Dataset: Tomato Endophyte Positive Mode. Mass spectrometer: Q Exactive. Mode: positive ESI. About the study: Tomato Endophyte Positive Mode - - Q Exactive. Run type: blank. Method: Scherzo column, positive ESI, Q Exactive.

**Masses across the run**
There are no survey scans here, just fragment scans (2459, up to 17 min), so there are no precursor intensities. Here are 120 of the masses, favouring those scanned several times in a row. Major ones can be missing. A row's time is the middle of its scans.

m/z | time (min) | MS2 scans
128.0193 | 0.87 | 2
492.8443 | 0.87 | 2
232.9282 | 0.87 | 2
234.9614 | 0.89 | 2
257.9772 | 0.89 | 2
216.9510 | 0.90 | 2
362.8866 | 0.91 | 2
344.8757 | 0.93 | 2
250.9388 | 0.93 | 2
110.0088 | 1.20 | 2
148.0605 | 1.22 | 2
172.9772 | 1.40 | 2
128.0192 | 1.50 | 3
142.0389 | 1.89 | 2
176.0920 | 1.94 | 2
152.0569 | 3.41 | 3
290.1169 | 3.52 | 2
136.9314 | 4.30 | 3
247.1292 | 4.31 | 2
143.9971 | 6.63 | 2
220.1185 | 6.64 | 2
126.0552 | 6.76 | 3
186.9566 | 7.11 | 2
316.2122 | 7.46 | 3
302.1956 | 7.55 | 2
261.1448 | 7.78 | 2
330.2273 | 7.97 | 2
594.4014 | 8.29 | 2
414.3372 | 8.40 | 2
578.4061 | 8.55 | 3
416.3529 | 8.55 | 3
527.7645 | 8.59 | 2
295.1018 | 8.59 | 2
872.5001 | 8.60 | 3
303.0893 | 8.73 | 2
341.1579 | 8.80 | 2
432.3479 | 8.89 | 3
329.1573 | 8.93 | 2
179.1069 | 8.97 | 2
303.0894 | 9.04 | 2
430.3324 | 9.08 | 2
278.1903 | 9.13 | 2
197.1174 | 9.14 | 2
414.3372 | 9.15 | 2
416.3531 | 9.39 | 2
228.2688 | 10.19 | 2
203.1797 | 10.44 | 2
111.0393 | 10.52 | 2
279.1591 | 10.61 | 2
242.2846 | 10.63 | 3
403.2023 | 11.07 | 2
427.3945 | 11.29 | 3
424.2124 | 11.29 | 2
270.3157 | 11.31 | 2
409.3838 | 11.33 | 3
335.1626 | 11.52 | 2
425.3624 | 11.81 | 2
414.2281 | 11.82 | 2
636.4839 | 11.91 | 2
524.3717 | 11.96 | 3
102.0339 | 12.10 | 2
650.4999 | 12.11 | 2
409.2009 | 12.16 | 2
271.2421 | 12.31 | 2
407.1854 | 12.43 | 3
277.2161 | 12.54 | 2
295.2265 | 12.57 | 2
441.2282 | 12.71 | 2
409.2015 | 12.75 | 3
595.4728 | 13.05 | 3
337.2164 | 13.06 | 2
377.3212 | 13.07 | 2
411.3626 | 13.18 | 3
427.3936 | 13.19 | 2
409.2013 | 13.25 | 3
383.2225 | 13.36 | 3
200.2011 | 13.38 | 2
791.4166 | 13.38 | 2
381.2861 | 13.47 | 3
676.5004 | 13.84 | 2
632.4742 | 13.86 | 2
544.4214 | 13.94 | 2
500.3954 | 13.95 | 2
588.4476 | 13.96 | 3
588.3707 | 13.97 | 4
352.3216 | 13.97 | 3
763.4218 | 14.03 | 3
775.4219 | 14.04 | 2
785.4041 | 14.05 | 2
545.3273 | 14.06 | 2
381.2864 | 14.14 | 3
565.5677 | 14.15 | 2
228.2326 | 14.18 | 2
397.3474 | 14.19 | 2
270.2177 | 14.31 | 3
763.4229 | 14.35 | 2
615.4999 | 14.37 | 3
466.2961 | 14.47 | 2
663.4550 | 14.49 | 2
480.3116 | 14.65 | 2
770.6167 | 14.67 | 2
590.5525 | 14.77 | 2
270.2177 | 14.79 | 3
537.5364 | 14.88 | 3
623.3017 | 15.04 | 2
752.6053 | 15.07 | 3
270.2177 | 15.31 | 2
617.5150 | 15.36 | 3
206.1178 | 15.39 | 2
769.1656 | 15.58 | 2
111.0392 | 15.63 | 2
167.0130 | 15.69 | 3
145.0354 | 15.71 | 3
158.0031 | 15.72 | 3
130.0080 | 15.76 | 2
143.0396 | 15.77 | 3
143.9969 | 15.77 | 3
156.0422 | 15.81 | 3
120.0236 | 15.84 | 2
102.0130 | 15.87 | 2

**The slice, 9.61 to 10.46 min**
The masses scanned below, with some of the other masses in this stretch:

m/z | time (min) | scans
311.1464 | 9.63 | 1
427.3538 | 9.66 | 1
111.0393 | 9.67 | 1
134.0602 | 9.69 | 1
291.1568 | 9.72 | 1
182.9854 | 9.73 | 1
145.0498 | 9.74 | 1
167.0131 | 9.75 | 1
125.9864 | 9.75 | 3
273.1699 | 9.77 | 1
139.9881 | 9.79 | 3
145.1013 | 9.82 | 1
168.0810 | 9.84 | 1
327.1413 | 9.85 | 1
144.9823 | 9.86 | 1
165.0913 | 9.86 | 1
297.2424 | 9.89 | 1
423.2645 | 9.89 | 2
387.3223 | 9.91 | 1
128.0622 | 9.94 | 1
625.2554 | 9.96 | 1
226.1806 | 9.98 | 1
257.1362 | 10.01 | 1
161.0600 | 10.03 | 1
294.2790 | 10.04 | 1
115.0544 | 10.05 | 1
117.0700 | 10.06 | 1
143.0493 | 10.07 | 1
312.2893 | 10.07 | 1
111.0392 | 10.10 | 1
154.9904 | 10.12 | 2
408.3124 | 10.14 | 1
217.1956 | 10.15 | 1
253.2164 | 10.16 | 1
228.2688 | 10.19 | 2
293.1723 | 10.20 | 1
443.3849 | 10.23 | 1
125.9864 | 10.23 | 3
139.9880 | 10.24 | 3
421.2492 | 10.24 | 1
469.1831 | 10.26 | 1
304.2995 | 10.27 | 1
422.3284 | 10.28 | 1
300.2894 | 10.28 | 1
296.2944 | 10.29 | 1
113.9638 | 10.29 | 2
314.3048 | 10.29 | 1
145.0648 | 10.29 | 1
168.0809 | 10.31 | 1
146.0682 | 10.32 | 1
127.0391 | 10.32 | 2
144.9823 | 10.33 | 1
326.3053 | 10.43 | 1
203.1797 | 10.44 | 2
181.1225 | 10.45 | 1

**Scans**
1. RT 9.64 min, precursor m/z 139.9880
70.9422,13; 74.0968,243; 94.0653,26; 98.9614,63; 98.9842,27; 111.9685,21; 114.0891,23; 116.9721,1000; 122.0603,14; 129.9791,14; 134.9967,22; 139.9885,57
Reads as inorganic or metal-containing ion.

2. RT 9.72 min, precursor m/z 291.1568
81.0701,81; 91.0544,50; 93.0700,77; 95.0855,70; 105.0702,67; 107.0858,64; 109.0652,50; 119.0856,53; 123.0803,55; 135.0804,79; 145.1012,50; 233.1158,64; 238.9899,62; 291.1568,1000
Best ion formula, uncertain: C15H24NaO4+.
Peak formulas, by exact mass:
- 291.1568 = precursor
- 233.1158 = C12H18NaO3+
- 145.1012 = C11H13+
- 135.0804 = C9H11O+
- 123.0803 = C8H11O+
- 119.0856 = C9H11+
- 109.0652 = C7H9O+
- 107.0858 = C8H11+
- 105.0702 = C8H9+
- 95.0855 = C7H11+
- 93.0700 = C7H9+
- 91.0544 = C7H7+
- 81.0701 = C6H9+

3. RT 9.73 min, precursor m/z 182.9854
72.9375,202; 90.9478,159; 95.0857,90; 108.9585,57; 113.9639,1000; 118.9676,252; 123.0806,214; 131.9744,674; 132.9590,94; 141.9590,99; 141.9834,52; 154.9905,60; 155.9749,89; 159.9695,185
Reads as inorganic or metal-containing ion.

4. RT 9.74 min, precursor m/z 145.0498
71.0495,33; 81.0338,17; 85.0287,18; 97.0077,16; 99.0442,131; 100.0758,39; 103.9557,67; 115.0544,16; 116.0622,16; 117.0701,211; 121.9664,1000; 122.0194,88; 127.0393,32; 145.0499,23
The ion is C6H9O4+. A better scan would help confirm this. Much of the strong signal is not assigned to this ion.

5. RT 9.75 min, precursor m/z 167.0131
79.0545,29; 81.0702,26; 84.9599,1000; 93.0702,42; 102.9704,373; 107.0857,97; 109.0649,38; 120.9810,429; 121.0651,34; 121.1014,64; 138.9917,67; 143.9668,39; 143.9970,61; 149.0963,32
Likely calcium adduct ion: CaC5H7N2O2+.

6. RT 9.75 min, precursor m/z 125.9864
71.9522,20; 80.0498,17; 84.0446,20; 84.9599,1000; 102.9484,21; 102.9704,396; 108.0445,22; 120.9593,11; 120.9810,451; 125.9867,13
Likely calcium adduct ion: CaC3H4NO2+.

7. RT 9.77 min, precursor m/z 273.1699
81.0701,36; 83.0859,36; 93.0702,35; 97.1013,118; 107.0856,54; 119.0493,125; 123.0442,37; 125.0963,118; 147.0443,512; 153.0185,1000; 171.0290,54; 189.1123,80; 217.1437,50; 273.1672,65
Best ion formula, uncertain: C14H25O5+. A better scan would help confirm this.

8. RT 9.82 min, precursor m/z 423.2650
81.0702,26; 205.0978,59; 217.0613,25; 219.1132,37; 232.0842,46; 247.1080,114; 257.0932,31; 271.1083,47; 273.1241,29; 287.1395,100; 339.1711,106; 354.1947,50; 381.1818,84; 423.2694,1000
Formula candidates: C26H35N2O3+ 0.78. The first would be C26H34N2O3 as [M+H]+. If C26H35N2O3+: assigned product ions: 339.1711 C20H23N2O3+, 287.1395 C16H19N2O3+, 273.1241 C15H17N2O3+, 271.1083 C15H15N2O3+, 257.0932 C14H13N2O3+, 247.1080 C13H15N2O3+, 219.1132 C12H15N2O2+, 217.0613 C11H9N2O3+, 205.0978 C11H13N2O2+, 81.0702 C6H9+.

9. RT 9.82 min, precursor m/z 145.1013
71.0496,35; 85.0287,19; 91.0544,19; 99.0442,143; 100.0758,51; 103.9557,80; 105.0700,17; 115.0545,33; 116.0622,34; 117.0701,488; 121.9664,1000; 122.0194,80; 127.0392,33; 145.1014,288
The ion is C11H13+. Possibly formed in the source. Much of the strong signal is not assigned to this ion.

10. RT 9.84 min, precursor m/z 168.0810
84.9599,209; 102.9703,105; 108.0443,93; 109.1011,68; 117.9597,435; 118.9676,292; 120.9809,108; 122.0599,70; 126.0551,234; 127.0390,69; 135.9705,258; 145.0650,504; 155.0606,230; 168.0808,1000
Not annotated.

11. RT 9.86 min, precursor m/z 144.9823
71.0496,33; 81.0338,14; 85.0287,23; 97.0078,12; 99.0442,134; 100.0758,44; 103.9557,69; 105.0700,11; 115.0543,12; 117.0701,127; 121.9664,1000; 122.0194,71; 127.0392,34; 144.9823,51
Reads as inorganic or metal-containing ion. A better scan would help confirm this.

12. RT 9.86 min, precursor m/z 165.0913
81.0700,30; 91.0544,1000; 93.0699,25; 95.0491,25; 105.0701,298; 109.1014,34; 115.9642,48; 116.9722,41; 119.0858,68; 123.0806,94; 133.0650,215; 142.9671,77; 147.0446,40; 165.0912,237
C10H13O2+; most likely C10H12O2 as [M+H]+. No structure assigned.
Peak formulas, by exact mass:
- 165.0912 = precursor
- 133.0650 = C9H9O+
- 123.0806 = C8H11O+
- 119.0858 = C9H11+
- 105.0701 = C8H9+
- 91.0544 = C7H7+
Chance of each structure for C10H12O2 [M+H]+:
- 27% Methyl 3-phenylpropionate, COC(=O)CCc1ccccc1
- 73% other

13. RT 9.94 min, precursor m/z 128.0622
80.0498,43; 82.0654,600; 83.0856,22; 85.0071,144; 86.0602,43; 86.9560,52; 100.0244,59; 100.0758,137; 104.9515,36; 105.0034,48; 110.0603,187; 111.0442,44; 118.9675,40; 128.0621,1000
Unknown.

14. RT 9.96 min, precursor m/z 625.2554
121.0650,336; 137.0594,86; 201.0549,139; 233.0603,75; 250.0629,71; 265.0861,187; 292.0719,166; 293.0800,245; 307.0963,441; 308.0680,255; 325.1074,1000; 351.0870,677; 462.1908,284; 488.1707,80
Tentatively Grossamide or its isomer, COc1cc(C2Oc3c(OC)cc(C=CC(=O)NCCc4ccc(O)cc4)cc3C2C(=O)NCCc2ccc(O)cc2)ccc1O (C36H36N2O8, [M+H]+).
Peak formulas, by exact mass:
- 488.1707 = C28H26NO7+
- 462.1908 = C27H28NO6+
- 351.0870 = C20H15O6+
- 325.1074 = C19H17O5+
- 308.0680 = C18H12O5+•
- 307.0963 = C19H15O4+
- 293.0800 = C18H13O4+
- 265.0861 = C17H13O3+
- 233.0603 = C16H9O2+
- 201.0549 = C12H9O3+
- 137.0594 = C8H9O2+
- 121.0650 = C8H9O+
Chance of each structure for C36H36N2O8 [M+H]+:
- 54% Grossamide or its isomer, COc1cc(C2Oc3c(OC)cc(C=CC(=O)NCCc4ccc(O)cc4)cc3C2C(=O)NCCc2ccc(O)cc2)ccc1O
- 3% COc1cc(C=C(C(=O)NCCc2ccc(O)cc2)C(=Cc2ccc(O)c(OC)c2)C(=O)NCCc2ccc(O)cc2)ccc1O
- 43% other

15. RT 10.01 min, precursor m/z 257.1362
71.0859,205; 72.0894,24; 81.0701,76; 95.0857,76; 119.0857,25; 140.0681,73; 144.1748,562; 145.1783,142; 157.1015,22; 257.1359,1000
The ion is C11H22NaO5+. Another ion of the same compound would help confirm this.

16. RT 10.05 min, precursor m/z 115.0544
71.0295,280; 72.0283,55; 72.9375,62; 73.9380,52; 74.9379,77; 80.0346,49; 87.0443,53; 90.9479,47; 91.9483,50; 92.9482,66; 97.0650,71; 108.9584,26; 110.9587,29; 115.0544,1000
The ion is C9H7+. Possibly formed in the source.

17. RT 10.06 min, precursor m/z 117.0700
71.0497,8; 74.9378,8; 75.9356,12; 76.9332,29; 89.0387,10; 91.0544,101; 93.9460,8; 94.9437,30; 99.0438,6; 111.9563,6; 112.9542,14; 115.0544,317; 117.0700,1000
The ion is C9H9+.

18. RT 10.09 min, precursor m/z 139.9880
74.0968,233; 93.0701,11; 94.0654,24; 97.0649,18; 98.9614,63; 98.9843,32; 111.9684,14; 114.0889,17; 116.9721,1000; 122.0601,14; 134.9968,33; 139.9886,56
Reads as inorganic or metal-containing ion.

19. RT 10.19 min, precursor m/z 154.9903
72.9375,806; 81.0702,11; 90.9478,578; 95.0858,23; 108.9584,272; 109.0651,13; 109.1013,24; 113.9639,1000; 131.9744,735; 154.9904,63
Reads as inorganic or metal-containing ion.

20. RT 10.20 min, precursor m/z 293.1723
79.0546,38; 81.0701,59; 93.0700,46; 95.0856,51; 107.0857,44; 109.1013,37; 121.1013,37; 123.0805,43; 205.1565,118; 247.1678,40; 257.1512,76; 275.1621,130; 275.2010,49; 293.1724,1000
C15H26NaO4+; most likely C15H26O4 as [M+Na]+. No structure assigned.
Peak formulas, by exact mass:
- 293.1724 = precursor
- 275.1621 = C15H24NaO3+
- 247.1678 = C14H24NaO2+
- 205.1565 = C12H22NaO+
- 123.0805 = C8H11O+
- 121.1013 = C9H13+
- 109.1013 = C8H13+
- 107.0857 = C8H11+
- 95.0856 = C7H11+
- 93.0700 = C7H9+
- 81.0701 = C6H9+
- 79.0546 = C6H7+

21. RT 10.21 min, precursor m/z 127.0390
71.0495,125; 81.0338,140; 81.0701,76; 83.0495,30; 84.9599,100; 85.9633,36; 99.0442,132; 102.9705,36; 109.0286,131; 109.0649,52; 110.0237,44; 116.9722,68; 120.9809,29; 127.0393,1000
The ion is C6H7O3+. A better scan would help confirm this.
Peak formulas, by exact mass:
- 127.0393 = precursor
- 109.0286 = C6H5O2+
- 99.0442 = C5H7O2+
- 83.0495 = C5H7O+
- 81.0338 = C5H5O+
- 71.0495 = C4H7O+

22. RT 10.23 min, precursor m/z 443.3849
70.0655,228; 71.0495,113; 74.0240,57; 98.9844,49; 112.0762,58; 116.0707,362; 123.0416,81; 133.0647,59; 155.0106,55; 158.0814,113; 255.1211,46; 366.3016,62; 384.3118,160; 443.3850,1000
Mass differences fit C3H9N to 384.3118. By mass alone: 158.0814 C7H12NO3+, 116.0707 C5H10NO2+, 112.0762 C6H10NO+, 74.0240 C2H4NO2+, 71.0495 C4H7O+, 70.0655 C4H8N+. Formula candidates: C25H51N2O4+ 0.49.

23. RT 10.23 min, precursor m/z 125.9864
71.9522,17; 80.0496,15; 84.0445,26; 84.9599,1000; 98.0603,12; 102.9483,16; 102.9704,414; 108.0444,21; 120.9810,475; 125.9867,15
Likely calcium adduct ion: CaC3H4NO2+.

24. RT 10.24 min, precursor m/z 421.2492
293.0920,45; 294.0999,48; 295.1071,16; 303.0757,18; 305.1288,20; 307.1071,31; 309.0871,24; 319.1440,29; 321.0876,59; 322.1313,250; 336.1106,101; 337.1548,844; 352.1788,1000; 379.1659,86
Formula candidates: C26H33N2O3+ 0.74. The first would be C26H32N2O3 as [M+H]+. If C26H33N2O3+: fragments: 337.1548 C20H21N2O3+, 293.0920 C17H13N2O3+.

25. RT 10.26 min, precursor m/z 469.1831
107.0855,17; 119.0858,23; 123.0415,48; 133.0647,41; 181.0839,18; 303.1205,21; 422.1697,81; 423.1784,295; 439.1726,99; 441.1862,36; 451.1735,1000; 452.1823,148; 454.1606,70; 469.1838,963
Best ion formula, uncertain: C24H30NaO8+. A better scan would help confirm this.
Peak formulas, by exact mass:
- 469.1838 = precursor
- 452.1823 = C24H29NaO7+•
- 451.1735 = C24H28NaO7+
- 439.1726 = C23H28NaO7+
- 423.1784 = C23H28NaO6+
- 133.0647 = C9H9O+
- 123.0415 = C5H8NaO2+

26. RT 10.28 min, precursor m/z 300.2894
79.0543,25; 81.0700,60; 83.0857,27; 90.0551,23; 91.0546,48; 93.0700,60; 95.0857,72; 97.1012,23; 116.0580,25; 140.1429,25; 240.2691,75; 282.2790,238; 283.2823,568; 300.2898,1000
The ion is C18H38NO2+.

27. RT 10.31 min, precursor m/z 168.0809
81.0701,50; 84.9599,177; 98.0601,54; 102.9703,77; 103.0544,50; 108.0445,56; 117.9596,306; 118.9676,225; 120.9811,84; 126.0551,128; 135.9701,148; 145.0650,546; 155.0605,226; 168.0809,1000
Best ion formula, uncertain: C12H10N+. Another ion of the same compound would help confirm this. Much of the strong signal is not assigned to this ion.

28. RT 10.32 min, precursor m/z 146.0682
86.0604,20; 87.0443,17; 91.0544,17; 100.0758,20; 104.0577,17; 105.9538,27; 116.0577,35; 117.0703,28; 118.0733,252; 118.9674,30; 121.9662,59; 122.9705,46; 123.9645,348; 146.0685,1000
The ion is C10H9O+. The selected precursor is its M+1 isotope peak.

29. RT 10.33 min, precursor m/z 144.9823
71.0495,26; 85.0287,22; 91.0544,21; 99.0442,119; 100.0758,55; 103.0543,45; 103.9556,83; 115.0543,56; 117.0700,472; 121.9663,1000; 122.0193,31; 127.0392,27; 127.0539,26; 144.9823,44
Reads as inorganic or metal-containing ion. A better scan would help confirm this.

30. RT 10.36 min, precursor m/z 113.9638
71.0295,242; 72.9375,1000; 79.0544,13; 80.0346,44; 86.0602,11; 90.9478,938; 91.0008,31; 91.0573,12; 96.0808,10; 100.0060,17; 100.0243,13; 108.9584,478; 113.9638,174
Likely iron adduct ion: FeC2H4NO+.

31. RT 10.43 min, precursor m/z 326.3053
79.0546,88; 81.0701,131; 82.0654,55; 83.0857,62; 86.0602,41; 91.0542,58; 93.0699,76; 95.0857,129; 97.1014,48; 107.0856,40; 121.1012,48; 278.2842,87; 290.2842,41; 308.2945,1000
Tentatively the lipid SPB 20:2;O2 (C20H39NO2, [M+H]+).
Peak formulas, by exact mass:
- 308.2945 = C20H38NO+
- 290.2842 = C20H36N+
- 278.2842 = C19H36N+
- 121.1012 = C9H13+
- 97.1014 = C7H13+
- 95.0857 = C7H11+
- 93.0699 = C7H9+
- 91.0542 = C7H7+
- 86.0602 = C4H8NO+
- 83.0857 = C6H11+
- 82.0654 = C5H8N+
- 81.0701 = C6H9+
- 79.0546 = C6H7+

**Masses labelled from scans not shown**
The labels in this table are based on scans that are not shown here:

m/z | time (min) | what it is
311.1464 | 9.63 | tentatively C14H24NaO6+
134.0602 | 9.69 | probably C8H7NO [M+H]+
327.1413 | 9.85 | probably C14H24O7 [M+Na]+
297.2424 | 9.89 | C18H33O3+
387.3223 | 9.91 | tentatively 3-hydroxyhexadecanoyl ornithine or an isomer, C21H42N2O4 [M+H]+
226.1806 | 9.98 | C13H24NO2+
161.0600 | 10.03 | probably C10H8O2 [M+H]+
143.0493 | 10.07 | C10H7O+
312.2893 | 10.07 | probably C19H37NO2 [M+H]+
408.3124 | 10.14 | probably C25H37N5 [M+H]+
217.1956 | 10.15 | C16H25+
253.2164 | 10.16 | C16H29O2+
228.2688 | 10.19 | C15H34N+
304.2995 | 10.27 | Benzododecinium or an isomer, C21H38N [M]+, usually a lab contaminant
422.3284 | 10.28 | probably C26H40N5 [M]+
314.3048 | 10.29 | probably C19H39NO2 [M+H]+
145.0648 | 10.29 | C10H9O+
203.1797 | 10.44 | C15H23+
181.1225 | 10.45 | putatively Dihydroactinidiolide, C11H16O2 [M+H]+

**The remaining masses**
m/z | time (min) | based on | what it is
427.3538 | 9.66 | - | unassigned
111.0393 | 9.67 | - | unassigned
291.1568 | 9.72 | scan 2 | tentatively C15H24NaO4+
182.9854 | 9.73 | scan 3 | probably an inorganic or metal-containing ion
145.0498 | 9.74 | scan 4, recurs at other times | probably C6H9O4+ (the spectrum may be mixed) (perhaps background, or a peak's tail)
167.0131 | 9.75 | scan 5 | probably a calcium adduct ion
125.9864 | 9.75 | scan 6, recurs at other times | probably a calcium adduct ion (perhaps background, or a peak's tail)
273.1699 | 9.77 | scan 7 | tentatively C14H25O5+
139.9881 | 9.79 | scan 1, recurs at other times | probably an inorganic or metal-containing ion (perhaps background, or a peak's tail)
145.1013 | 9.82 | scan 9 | probably C11H13+ (the spectrum may be mixed)
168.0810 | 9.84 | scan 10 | unassigned
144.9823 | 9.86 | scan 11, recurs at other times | probably an inorganic or metal-containing ion (perhaps background, or a peak's tail)
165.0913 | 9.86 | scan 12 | probably C10H12O2 [M+H]+
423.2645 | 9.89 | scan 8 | unassigned
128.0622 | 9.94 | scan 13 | unassigned
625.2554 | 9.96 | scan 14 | tentatively Grossamide or its isomer, C36H36N2O8 [M+H]+
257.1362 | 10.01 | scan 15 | probably C11H22NaO5+
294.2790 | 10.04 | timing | probably [M+H-H2O]+ of the molecule that gives 312.2893 (C19H37NO2)
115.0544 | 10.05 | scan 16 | probably C9H7+
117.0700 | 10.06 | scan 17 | probably C9H9+
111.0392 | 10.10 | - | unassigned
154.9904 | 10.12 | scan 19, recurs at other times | probably an inorganic or metal-containing ion (perhaps background, or a peak's tail)
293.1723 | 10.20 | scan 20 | probably C15H26O4 [M+Na]+
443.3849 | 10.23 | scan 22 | unassigned
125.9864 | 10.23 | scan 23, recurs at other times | probably a calcium adduct ion (perhaps background, or a peak's tail)
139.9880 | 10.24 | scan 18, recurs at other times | probably an inorganic or metal-containing ion (perhaps background, or a peak's tail)
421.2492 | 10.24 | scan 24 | unassigned
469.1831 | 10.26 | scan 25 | tentatively C24H30NaO8+
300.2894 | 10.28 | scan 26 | probably C18H38NO2+
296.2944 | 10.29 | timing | probably [M+H-H2O]+ of the molecule that gives 314.3048 (C19H39NO2)
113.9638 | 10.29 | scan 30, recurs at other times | probably an iron adduct ion (perhaps background, or a peak's tail)
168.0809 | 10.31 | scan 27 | tentatively C12H10N+ (the spectrum may be mixed)
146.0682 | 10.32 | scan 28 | perhaps an isotope peak of C10H9O+
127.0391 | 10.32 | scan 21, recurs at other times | probably C6H7O3+ (perhaps background, or a peak's tail)
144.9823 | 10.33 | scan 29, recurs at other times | probably an inorganic or metal-containing ion (perhaps background, or a peak's tail)
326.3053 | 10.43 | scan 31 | tentatively SPB 20:2;O2, C20H39NO2 [M+H]+

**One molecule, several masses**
- At 10.07 min, 2 masses probably come from one molecule, C19H37NO2: 312.2893 [M+H]+ and 294.2790 [M+H-H2O]+.
- At 10.29 min, 2 masses probably come from one molecule, C19H39NO2: 314.3048 [M+H]+ and 296.2944 [M+H-H2O]+.